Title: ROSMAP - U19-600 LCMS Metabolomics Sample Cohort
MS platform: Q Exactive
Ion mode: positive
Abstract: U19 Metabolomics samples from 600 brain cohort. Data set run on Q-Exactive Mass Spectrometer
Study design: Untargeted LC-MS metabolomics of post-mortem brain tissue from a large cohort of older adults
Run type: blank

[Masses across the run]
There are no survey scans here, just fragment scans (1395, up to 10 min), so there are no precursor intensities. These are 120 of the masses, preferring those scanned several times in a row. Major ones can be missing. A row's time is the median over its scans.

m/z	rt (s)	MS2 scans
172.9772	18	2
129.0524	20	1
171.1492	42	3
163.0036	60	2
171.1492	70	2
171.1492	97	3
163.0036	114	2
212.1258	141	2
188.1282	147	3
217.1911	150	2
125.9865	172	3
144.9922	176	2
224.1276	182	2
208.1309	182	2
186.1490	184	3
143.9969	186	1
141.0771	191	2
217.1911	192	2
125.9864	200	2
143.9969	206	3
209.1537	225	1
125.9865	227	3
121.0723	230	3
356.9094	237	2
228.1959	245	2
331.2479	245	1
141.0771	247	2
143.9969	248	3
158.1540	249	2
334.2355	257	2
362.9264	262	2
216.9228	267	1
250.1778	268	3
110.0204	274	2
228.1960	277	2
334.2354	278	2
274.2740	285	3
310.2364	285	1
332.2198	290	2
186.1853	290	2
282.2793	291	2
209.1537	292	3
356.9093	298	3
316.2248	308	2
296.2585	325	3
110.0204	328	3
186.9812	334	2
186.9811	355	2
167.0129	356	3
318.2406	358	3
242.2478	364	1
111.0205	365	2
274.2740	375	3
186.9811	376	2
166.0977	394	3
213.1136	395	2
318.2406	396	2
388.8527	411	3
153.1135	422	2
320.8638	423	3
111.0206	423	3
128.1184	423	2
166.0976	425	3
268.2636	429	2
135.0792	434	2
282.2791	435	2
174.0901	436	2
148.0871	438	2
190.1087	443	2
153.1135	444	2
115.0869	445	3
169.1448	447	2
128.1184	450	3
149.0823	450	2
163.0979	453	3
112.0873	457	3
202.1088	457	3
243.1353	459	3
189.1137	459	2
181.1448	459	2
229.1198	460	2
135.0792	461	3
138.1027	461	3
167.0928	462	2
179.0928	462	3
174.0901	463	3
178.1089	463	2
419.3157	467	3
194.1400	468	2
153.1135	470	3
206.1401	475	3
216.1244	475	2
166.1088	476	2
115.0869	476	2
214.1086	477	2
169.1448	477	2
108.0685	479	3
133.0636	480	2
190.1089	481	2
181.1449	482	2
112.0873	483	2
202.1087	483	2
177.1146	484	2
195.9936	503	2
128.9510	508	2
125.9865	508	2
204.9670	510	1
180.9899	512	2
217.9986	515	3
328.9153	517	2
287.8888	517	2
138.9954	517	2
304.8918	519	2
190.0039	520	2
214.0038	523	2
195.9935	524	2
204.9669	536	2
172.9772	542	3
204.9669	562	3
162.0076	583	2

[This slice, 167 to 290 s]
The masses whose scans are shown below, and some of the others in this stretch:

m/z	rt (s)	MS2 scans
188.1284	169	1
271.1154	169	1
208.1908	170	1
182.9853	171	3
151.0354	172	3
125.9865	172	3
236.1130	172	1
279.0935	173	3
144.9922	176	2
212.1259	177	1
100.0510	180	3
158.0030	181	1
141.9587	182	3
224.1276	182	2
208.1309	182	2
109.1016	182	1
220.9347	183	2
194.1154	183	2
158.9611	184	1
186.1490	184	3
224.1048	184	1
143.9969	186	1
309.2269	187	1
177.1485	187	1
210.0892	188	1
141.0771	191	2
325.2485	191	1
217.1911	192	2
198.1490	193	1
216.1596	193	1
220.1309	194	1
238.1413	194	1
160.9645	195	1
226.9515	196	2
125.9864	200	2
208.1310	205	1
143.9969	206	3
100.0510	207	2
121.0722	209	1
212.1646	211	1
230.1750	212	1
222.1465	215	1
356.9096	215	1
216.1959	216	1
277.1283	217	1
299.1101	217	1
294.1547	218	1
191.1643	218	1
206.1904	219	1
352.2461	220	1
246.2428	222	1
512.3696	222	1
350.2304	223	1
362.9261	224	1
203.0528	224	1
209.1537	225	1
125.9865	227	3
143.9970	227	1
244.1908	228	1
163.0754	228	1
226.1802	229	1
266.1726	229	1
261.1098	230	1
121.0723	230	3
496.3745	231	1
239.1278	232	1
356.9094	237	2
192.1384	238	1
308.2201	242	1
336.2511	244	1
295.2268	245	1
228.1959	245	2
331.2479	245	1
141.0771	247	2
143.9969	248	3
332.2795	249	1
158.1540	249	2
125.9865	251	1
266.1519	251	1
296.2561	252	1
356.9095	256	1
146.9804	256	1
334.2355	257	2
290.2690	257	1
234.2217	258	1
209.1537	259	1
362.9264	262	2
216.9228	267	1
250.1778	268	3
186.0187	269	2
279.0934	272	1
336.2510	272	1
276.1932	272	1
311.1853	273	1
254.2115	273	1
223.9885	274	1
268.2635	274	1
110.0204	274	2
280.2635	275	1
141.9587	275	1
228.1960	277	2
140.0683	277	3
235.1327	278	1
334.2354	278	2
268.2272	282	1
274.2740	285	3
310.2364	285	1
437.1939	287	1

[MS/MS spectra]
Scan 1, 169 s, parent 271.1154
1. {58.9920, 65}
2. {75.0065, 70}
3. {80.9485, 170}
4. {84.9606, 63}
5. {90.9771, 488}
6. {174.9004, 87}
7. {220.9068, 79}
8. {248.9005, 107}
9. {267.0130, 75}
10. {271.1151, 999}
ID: Best ion formula, uncertain: C11H20NaO6+. Another ion of the same compound would help confirm this.

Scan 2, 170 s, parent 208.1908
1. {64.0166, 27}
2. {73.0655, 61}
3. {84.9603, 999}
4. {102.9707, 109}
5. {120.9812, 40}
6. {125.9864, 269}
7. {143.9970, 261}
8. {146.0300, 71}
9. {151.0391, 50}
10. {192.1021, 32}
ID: Best ion formula, uncertain: C10H26NO3+. Another ion of the same compound would help confirm this. Much of the strong signal is not assigned to this ion.

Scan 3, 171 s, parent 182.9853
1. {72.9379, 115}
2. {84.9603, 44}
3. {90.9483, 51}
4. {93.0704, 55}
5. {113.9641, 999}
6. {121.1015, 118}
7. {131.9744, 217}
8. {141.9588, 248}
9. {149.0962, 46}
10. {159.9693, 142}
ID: Likely inorganic or metal-containing ion. Confidence 0.80.

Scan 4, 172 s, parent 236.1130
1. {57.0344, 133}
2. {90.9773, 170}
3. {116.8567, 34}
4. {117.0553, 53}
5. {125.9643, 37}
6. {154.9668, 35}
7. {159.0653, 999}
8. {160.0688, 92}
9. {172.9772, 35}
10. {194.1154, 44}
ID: [M+NH4]+ of C9H14O6, probably triacetin, CC(=O)OCC(COC(C)=O)OC(C)=O. Confidence 0.88.
Chance of each structure for C9H14O6 [M+NH4]+: triacetin, CC(=O)OCC(COC(C)=O)OC(C)=O 0.88; not listed 0.12
Annotated peaks: 57.0344 C3H5O+; 117.0553 C5H9O3+; 159.0653 C7H11O4+ (loss of C2H7NO2)

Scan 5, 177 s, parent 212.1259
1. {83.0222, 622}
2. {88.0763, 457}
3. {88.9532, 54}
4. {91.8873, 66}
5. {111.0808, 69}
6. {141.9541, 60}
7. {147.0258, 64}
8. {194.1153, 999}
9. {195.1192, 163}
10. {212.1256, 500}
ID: Losses from the precursor: H2O to 194.1153. Low-mass fragments fit 88.0763 C4H10NO+. Formula: undetermined. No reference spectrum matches.

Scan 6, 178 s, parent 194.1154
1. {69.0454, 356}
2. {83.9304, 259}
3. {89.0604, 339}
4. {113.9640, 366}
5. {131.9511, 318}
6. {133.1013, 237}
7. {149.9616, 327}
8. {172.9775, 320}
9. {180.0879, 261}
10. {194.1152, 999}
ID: Likely inorganic or metal-containing ion. This scan alone may not settle the call. Confidence 0.78.

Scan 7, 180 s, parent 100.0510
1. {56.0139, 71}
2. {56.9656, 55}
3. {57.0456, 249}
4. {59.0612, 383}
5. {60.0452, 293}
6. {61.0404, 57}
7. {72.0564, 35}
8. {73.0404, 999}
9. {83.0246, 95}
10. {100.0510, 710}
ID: Best ion formula, uncertain: C3H6N3O+. The call may need more than this one scan. Confidence 0.73.
Chance of each structure for C3H5N3O [M+H]+: cyanomethylurea, N#CCNC(N)=O 0.11; 5-amino-1H-imidazol-4-ol, Nc1[nH]cnc1O 0.04; N=C1OC(=N)C1N (in silico) 0.04; 4-amino-1,3-dihydroimidazol-2-one, Nc1c[nH]c(=O)[nH]1 0.03; 2,5-dihydro-1H-1,3,5-triazin-6-one, O=C1NC=NCN1 0.03; not listed 0.75
Annotated peaks: 56.0139 C2H2NO+ (loss of CH4N2); 57.0456 C2H5N2+ (loss of HNCO); 60.0452 C2H6NO+ (loss of CN2); 73.0404 C2H5N2O+ (loss of HCN); 83.0246 C3H3N2O+ (loss of NH3); 100.0510 C3H6N3O+ (precursor)

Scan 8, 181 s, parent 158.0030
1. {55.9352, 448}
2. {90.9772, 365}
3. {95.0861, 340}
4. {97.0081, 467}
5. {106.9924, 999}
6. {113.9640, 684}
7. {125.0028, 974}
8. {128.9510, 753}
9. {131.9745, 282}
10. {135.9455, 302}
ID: Probably not a sample metabolite as such: iron adduct ion, FeC5H10O2+. This scan alone may not settle the call. Confidence 0.95.

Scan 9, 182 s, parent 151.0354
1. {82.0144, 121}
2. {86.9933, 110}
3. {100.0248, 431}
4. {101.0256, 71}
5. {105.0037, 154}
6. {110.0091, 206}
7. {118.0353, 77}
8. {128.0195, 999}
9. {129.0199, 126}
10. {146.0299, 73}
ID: Probably not a sample metabolite as such: magnesium adduct ion, MgC5H7N2O2+. Confidence 0.79.

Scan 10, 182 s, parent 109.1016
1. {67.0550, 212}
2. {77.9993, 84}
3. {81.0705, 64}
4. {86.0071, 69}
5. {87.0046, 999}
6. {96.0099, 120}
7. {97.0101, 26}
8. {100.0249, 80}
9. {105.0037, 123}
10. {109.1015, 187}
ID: Ion formula C8H13+; adduct and structure open. This scan alone may not settle the call. Much of the strong signal is not assigned to this ion.

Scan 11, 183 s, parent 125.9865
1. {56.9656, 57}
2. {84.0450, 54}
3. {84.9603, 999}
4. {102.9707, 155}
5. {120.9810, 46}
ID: Probably not a sample metabolite as such: calcium adduct ion, CaC3H4NO2+. Confidence 0.65.

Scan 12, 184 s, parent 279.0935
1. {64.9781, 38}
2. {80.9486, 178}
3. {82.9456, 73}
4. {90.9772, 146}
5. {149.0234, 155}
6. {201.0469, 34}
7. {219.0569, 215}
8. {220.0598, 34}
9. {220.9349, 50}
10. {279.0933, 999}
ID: Ion formula C18H16OP+; adduct and structure open. This scan alone may not settle the call.

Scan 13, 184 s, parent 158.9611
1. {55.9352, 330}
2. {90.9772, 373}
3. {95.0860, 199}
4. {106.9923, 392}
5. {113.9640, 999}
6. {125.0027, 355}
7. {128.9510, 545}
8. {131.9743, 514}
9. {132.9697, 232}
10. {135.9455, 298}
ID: Likely inorganic or metal-containing ion. Confidence 0.80.

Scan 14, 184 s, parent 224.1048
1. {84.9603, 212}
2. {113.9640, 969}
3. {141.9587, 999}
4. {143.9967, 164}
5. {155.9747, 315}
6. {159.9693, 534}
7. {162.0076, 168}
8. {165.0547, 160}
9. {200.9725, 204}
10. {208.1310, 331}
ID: Formula: undetermined. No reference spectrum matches.

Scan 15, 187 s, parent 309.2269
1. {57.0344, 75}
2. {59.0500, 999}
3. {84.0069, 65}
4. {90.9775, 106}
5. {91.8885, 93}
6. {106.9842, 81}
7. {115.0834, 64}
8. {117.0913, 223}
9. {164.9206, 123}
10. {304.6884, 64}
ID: Tentatively PPG (5), CC(O)COC(C)COC(C)COC(C)COC(C)CO (C15H32O6, [M+H]+). Confidence 0.63.
Chance of each structure for C15H32O6 [M+H]+: PPG (5), CC(O)COC(C)COC(C)COC(C)COC(C)CO 0.63; CC(O)COCC(C)OC(C)COCC(C)OC(C)CO 0.05; not listed 0.32
Annotated peaks: 57.0344 C3H5O+; 59.0500 C3H7O+; 117.0913 C6H13O2+

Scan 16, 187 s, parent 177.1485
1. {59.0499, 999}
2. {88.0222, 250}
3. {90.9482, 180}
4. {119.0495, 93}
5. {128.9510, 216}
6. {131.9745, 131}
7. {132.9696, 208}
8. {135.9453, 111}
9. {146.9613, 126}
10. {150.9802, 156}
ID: C9H21O3+; most likely C9H20O3 as [M+H]+. No structure assigned. Much of the strong signal is not assigned to this ion.

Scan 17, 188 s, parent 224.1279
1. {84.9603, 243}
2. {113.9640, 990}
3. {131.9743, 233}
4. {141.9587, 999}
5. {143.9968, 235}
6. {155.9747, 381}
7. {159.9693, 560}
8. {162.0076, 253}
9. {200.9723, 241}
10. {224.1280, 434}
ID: Best ion formula, uncertain: C12H18NO3+. The call may need more than this one scan. Much of the strong signal is not assigned to this ion.

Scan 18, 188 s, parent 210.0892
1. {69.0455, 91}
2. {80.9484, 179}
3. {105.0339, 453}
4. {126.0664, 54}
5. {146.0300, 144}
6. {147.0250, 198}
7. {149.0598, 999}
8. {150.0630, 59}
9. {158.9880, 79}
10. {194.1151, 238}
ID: Best ion formula, uncertain: C9H17KNO2+. Another ion of the same compound would help confirm this.

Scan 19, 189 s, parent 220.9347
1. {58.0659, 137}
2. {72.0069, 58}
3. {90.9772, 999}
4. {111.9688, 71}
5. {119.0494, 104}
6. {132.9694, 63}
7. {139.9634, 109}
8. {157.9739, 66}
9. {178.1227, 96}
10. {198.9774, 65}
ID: Likely inorganic or metal-containing ion. Confidence 0.80.

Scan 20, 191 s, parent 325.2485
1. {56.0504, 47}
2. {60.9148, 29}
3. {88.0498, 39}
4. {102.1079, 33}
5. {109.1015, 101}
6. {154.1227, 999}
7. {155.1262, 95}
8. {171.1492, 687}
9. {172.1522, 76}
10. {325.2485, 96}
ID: C18H33N2O3+; most likely C18H32N2O3 as [M+H]+. No structure assigned. Confidence 0.82.
Annotated peaks: 56.0504 C3H6N+; 109.1015 C8H13+; 154.1227 C9H16NO+; 171.1492 C9H19N2O+; 325.2485 C18H33N2O3+ (precursor)

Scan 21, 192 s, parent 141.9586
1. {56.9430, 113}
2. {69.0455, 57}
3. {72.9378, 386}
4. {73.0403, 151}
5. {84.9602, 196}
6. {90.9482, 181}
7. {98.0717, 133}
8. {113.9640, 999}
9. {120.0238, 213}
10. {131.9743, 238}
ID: Probably not a sample metabolite as such: iron adduct ion, FeC3H4NO2+. Confidence 0.97.

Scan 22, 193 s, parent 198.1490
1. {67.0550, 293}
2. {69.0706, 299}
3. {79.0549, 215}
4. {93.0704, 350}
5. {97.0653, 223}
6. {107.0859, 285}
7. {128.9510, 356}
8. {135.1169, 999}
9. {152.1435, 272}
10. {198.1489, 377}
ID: Best ion formula, uncertain: C11H20NO2+. Confidence 0.88.
Annotated peaks: 67.0550 C5H7+; 69.0706 C5H9+; 79.0549 C6H7+; 93.0704 C7H9+; 97.0653 C6H9O+; 107.0859 C8H11+ (loss of C3H9NO2); 135.1169 C10H15+ (loss of CH5NO2); 152.1435 C10H18N+ (loss of CH2O2); 198.1489 C11H20NO2+ (precursor)

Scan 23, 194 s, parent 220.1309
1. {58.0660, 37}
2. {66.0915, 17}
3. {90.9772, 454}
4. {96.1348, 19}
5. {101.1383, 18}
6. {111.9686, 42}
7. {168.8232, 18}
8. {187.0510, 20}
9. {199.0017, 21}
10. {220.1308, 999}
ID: Best ion formula, uncertain: C11H19NNaO2+. Another ion of the same compound would help confirm this.

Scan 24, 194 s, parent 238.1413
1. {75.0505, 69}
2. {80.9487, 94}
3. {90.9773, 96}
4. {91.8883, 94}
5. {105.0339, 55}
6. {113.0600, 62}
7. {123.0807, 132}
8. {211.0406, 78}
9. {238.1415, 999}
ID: Ion formula C11H21NNaO3+; adduct and structure open. Another ion of the same compound would help confirm this.

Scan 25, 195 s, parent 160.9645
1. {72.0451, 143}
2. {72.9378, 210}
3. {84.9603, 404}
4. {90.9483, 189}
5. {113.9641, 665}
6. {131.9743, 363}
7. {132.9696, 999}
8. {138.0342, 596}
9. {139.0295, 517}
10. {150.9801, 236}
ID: Probably not a sample metabolite as such: iron adduct ion, FeC2H5N2O3+. Confidence 0.97.

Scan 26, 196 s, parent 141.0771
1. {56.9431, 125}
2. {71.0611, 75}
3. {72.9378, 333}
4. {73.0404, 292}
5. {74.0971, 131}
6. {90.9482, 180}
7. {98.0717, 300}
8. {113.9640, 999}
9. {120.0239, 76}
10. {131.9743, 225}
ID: Best ion formula, uncertain: C5H9N4O+. Much of the strong signal is not assigned to this ion.

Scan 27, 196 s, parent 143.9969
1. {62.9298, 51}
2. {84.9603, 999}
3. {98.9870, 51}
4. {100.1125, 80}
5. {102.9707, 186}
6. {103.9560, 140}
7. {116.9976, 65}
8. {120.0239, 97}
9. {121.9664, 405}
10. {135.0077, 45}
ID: Likely inorganic or metal-containing ion. This scan alone may not settle the call. Confidence 0.78.

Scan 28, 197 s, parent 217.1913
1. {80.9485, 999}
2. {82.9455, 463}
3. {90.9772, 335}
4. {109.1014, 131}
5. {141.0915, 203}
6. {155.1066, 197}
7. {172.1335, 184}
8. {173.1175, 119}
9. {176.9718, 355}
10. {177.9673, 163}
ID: Best ion formula, uncertain: C11H25N2O2+. Another ion of the same compound would help confirm this. Much of the strong signal is not assigned to this ion.

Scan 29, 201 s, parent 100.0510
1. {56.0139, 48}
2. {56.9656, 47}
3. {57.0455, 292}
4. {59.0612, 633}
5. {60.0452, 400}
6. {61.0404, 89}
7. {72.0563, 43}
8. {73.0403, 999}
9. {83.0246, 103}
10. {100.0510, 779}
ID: Best ion formula, uncertain: C3H6N3O+. The call may need more than this one scan. Confidence 0.71.
Chance of each structure for C3H5N3O [M+H]+: cyanomethylurea, N#CCNC(N)=O 0.11; 5-amino-1H-imidazol-4-ol, Nc1[nH]cnc1O 0.04; N=C1OC(=N)C1N (in silico) 0.04; 4-amino-1,3-dihydroimidazol-2-one, Nc1c[nH]c(=O)[nH]1 0.03; 2,5-dihydro-1H-1,3,5-triazin-6-one, O=C1NC=NCN1 0.03; not listed 0.75
Annotated peaks: 56.0139 C2H2NO+ (loss of CH4N2); 57.0455 C2H5N2+ (loss of HNCO); 60.0452 C2H6NO+ (loss of CN2); 73.0403 C2H5N2O+ (loss of HCN); 83.0246 C3H3N2O+ (loss of NH3); 100.0510 C3H6N3O+ (precursor)

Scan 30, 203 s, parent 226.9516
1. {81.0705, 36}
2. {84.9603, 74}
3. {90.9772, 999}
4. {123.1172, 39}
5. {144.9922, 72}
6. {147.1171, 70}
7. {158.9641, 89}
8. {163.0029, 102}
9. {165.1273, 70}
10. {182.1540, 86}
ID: Likely salt cluster ion. Confidence 0.80.

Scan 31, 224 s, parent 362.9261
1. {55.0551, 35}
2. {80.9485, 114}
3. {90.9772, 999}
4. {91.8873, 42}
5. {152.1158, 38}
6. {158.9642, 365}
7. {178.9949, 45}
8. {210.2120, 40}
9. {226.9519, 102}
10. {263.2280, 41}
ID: Likely salt cluster ion. Confidence 0.80.

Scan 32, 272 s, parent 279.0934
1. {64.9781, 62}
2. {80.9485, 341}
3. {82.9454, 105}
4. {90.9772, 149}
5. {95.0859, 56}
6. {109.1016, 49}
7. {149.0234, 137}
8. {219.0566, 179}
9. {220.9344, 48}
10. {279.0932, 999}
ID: Best ion formula, uncertain: C18H16OP+. This scan alone may not settle the call.

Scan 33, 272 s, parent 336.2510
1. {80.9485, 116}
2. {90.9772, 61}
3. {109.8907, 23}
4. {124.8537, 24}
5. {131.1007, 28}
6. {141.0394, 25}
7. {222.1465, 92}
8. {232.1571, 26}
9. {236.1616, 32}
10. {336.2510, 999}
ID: Ion formula C18H35NNaO3+; adduct and structure open. This scan alone may not settle the call.

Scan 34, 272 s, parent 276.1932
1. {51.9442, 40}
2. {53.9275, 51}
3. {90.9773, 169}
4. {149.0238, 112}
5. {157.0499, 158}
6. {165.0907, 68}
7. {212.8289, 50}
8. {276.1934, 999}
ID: Ion formula C15H27NNaO2+; adduct and structure open. Another ion of the same compound would help confirm this.

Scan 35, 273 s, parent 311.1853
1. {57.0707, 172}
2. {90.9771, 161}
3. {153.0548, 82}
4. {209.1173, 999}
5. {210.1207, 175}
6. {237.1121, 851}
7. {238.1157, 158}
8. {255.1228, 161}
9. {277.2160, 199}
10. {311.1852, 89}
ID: C17H27O5+; most likely C17H26O5 as [M+H]+. No structure assigned. Confidence 0.82.
Annotated peaks: 57.0707 C4H9+; 153.0548 C8H9O3+; 209.1173 C12H17O3+; 237.1121 C13H17O4+ (loss of C4H10O); 255.1228 C13H19O5+ (loss of C4H8); 311.1852 C17H27O5+ (precursor)

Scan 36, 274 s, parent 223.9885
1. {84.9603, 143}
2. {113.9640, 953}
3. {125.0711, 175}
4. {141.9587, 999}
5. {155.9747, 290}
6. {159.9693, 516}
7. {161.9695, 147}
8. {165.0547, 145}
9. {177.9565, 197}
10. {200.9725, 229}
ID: Likely inorganic or metal-containing ion. Confidence 0.80.

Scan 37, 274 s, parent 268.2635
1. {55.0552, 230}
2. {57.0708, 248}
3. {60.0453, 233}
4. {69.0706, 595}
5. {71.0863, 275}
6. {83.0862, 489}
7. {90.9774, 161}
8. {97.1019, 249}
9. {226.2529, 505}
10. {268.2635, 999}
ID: C17H34NO+; most likely C17H33NO as [M+H]+. No structure assigned. Confidence 0.76.
Chance of each structure for C17H33NO [M+H]+: N-[(E)-pentadec-2-enyl]acetamide, CCCCCCCCCCCCC=CCNC(C)=O 0.26; not listed 0.74
Annotated peaks: 55.0552 C4H7+; 57.0708 C4H9+; 60.0453 C2H6NO+; 69.0706 C5H9+; 71.0863 C5H11+; 83.0862 C6H11+; 97.1019 C7H13+; 226.2529 C15H32N+ (loss of C2H2O); 268.2635 C17H34NO+ (precursor)

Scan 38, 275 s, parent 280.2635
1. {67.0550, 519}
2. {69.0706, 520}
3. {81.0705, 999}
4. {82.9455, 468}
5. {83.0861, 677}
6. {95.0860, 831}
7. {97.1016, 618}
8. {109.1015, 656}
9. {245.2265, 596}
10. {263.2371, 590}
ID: Tentatively the lipid FA 18:2 amide (C18H33NO, [M+H]+). Confidence 0.65.
Annotated peaks: 67.0550 C5H7+; 69.0706 C5H9+; 81.0705 C6H9+; 83.0861 C6H11+; 95.0860 C7H11+; 97.1016 C7H13+; 109.1015 C8H13+; 245.2265 C18H29+ (loss of H2O + NH3); 263.2371 C18H31O+ (loss of NH3)

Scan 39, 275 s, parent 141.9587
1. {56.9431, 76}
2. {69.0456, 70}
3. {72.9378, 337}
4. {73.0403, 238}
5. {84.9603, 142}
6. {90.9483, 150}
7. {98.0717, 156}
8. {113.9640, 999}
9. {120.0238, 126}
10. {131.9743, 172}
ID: Probably not a sample metabolite as such: iron adduct ion, FeC3H4NO2+. Confidence 0.97.

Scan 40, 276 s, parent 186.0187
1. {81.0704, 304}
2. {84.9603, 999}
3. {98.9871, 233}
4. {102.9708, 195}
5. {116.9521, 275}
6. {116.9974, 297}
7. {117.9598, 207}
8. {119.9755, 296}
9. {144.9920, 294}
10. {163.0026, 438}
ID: Formula: undetermined. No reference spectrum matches.

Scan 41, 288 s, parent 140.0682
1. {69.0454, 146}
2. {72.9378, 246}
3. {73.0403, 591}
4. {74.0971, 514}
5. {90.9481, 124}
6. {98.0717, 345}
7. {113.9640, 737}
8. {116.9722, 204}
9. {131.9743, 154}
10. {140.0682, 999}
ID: Low-mass fragments fit 73.0403 C2H5N2O+, 69.0454 C3H5N2+. Formula: undetermined. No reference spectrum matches.

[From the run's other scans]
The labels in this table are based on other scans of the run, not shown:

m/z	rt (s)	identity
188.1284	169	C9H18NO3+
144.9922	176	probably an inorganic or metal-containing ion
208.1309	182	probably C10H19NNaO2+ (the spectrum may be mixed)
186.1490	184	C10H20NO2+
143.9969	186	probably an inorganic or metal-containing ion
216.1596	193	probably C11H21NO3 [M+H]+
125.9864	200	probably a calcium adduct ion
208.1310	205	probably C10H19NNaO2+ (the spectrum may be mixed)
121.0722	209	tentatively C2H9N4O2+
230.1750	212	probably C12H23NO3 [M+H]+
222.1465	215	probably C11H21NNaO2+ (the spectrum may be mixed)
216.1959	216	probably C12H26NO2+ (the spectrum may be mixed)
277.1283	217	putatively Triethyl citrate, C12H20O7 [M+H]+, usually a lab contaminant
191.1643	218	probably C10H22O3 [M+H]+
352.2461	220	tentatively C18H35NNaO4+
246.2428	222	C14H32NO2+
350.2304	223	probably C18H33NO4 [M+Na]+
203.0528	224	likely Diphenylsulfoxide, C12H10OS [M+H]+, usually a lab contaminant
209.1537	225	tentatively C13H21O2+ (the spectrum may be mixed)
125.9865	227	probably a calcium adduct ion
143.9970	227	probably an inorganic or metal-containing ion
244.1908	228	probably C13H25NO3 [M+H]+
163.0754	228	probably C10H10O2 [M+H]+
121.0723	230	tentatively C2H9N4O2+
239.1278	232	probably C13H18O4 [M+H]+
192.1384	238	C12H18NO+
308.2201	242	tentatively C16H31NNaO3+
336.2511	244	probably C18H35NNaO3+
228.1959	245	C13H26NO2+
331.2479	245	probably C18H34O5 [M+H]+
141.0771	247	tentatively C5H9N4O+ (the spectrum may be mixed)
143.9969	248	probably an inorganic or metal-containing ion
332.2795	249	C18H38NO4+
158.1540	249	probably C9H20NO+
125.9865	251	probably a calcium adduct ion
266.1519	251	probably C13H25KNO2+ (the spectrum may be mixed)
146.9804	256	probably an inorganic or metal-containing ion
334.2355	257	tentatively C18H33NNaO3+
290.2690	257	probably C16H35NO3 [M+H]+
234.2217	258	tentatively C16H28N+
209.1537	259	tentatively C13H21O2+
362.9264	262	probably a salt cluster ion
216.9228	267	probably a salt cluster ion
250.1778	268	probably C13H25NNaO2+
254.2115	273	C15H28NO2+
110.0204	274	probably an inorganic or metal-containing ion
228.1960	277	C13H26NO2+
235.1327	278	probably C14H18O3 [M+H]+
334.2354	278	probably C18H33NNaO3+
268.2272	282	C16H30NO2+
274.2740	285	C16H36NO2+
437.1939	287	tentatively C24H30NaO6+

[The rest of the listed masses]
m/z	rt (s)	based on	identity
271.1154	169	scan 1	tentatively C11H20NaO6+
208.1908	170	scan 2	tentatively C10H26NO3+ (the spectrum may be mixed)
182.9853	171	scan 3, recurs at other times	probably an inorganic or metal-containing ion (perhaps background, or a peak's tail)
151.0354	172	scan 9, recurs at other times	probably a magnesium adduct ion (perhaps background, or a peak's tail)
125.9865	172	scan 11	probably a calcium adduct ion
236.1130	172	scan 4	likely triacetin, C9H14O6 [M+NH4]+
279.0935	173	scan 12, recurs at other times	probably C18H16OP+ (perhaps background, or a peak's tail)
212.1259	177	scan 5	unknown
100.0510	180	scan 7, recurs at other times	tentatively C3H6N3O+ (perhaps background, or a peak's tail)
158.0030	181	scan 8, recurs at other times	probably an iron adduct ion (perhaps background, or a peak's tail)
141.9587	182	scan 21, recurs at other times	probably an iron adduct ion (perhaps background, or a peak's tail)
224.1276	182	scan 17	tentatively C12H18NO3+ (the spectrum may be mixed)
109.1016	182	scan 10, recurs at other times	probably C8H13+ (the spectrum may be mixed) (perhaps background, or a peak's tail)
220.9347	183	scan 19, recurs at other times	probably an inorganic or metal-containing ion (perhaps background, or a peak's tail)
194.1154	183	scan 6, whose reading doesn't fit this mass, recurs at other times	unknown (perhaps background, or a peak's tail)
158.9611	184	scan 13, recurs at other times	probably an inorganic or metal-containing ion (perhaps background, or a peak's tail)
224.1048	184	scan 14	unknown
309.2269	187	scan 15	tentatively PPG (5), C15H32O6 [M+H]+, usually a lab contaminant
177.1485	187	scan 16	probably C9H20O3 [M+H]+ (the spectrum may be mixed)
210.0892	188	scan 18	tentatively C9H17KNO2+
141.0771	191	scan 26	tentatively C5H9N4O+ (the spectrum may be mixed)
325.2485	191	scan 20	probably C18H32N2O3 [M+H]+
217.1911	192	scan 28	tentatively C11H25N2O2+ (the spectrum may be mixed)
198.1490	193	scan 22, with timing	probably [M+H-H2O]+ of the molecule that gives 216.1596 (C11H21NO3)
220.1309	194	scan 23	tentatively C11H19NNaO2+
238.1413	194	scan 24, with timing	probably [M+Na]+ of the molecule that gives 216.1596 (C11H21NO3)
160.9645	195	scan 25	probably an iron adduct ion
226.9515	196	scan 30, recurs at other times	probably a salt cluster ion (perhaps background, or a peak's tail)
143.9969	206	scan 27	probably an inorganic or metal-containing ion
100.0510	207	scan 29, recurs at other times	tentatively C3H6N3O+ (perhaps background, or a peak's tail)
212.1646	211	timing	probably [M+H-H2O]+ of the molecule that gives 230.1750 (C12H23NO3)
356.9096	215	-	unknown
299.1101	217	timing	probably [M+Na]+ of the molecule that gives 277.1283 (putatively Triethyl citrate), usually a lab contaminant
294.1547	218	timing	probably [M+NH4]+ of the molecule that gives 277.1283 (putatively Triethyl citrate), usually a lab contaminant
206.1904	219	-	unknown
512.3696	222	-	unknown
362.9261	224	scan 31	probably a salt cluster ion
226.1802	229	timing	probably [M+H-H2O]+ of the molecule that gives 244.1908 (C13H25NO3)
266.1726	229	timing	probably [M+Na]+ of the molecule that gives 244.1908 (C13H25NO3)
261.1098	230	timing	probably [M+Na]+ of the molecule that gives 239.1278 (C13H18O4)
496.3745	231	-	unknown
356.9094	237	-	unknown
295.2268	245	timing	probably [M+H-2H2O]+ of the molecule that gives 331.2479 (C18H34O5)
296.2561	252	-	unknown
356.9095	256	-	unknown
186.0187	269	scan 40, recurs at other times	unknown (perhaps background, or a peak's tail)
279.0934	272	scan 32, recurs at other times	tentatively C18H16OP+ (perhaps background, or a peak's tail)
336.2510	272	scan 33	probably C18H35NNaO3+
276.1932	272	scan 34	probably C15H27NNaO2+
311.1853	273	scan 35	probably C17H26O5 [M+H]+
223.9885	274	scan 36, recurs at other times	probably an inorganic or metal-containing ion (perhaps background, or a peak's tail)
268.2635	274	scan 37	probably C17H33NO [M+H]+
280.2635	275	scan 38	tentatively FA 18:2 amide, C18H33NO [M+H]+
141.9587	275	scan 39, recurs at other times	probably an iron adduct ion (perhaps background, or a peak's tail)
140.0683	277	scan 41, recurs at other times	unknown (perhaps background, or a peak's tail)
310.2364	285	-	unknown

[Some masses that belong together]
- At 193 s, 3 masses probably come from one molecule, C11H21NO3: 216.1596 [M+H]+, 238.1413 [M+Na]+ and 198.1490 [M+H-H2O]+.
- At 212 s, 2 masses probably come from one molecule, C12H23NO3: 230.1750 [M+H]+ and 212.1646 [M+H-H2O]+.
- At 217 s, 3 masses probably come from one molecule, putatively Triethyl citrate (C12H20O7), usually a lab contaminant: 277.1283 [M+H]+, 299.1101 [M+Na]+ and 294.1547 [M+NH4]+.
- At 228 s, 3 masses probably come from one molecule, C13H25NO3: 244.1908 [M+H]+, 266.1726 [M+Na]+ and 226.1802 [M+H-H2O]+.
- At 232 s, 2 masses probably come from one molecule, C13H18O4: 239.1278 [M+H]+ and 261.1098 [M+Na]+.
- At 245 s, 2 masses probably come from one molecule, C18H34O5: 331.2479 [M+H]+ and 295.2268 [M+H-2H2O]+.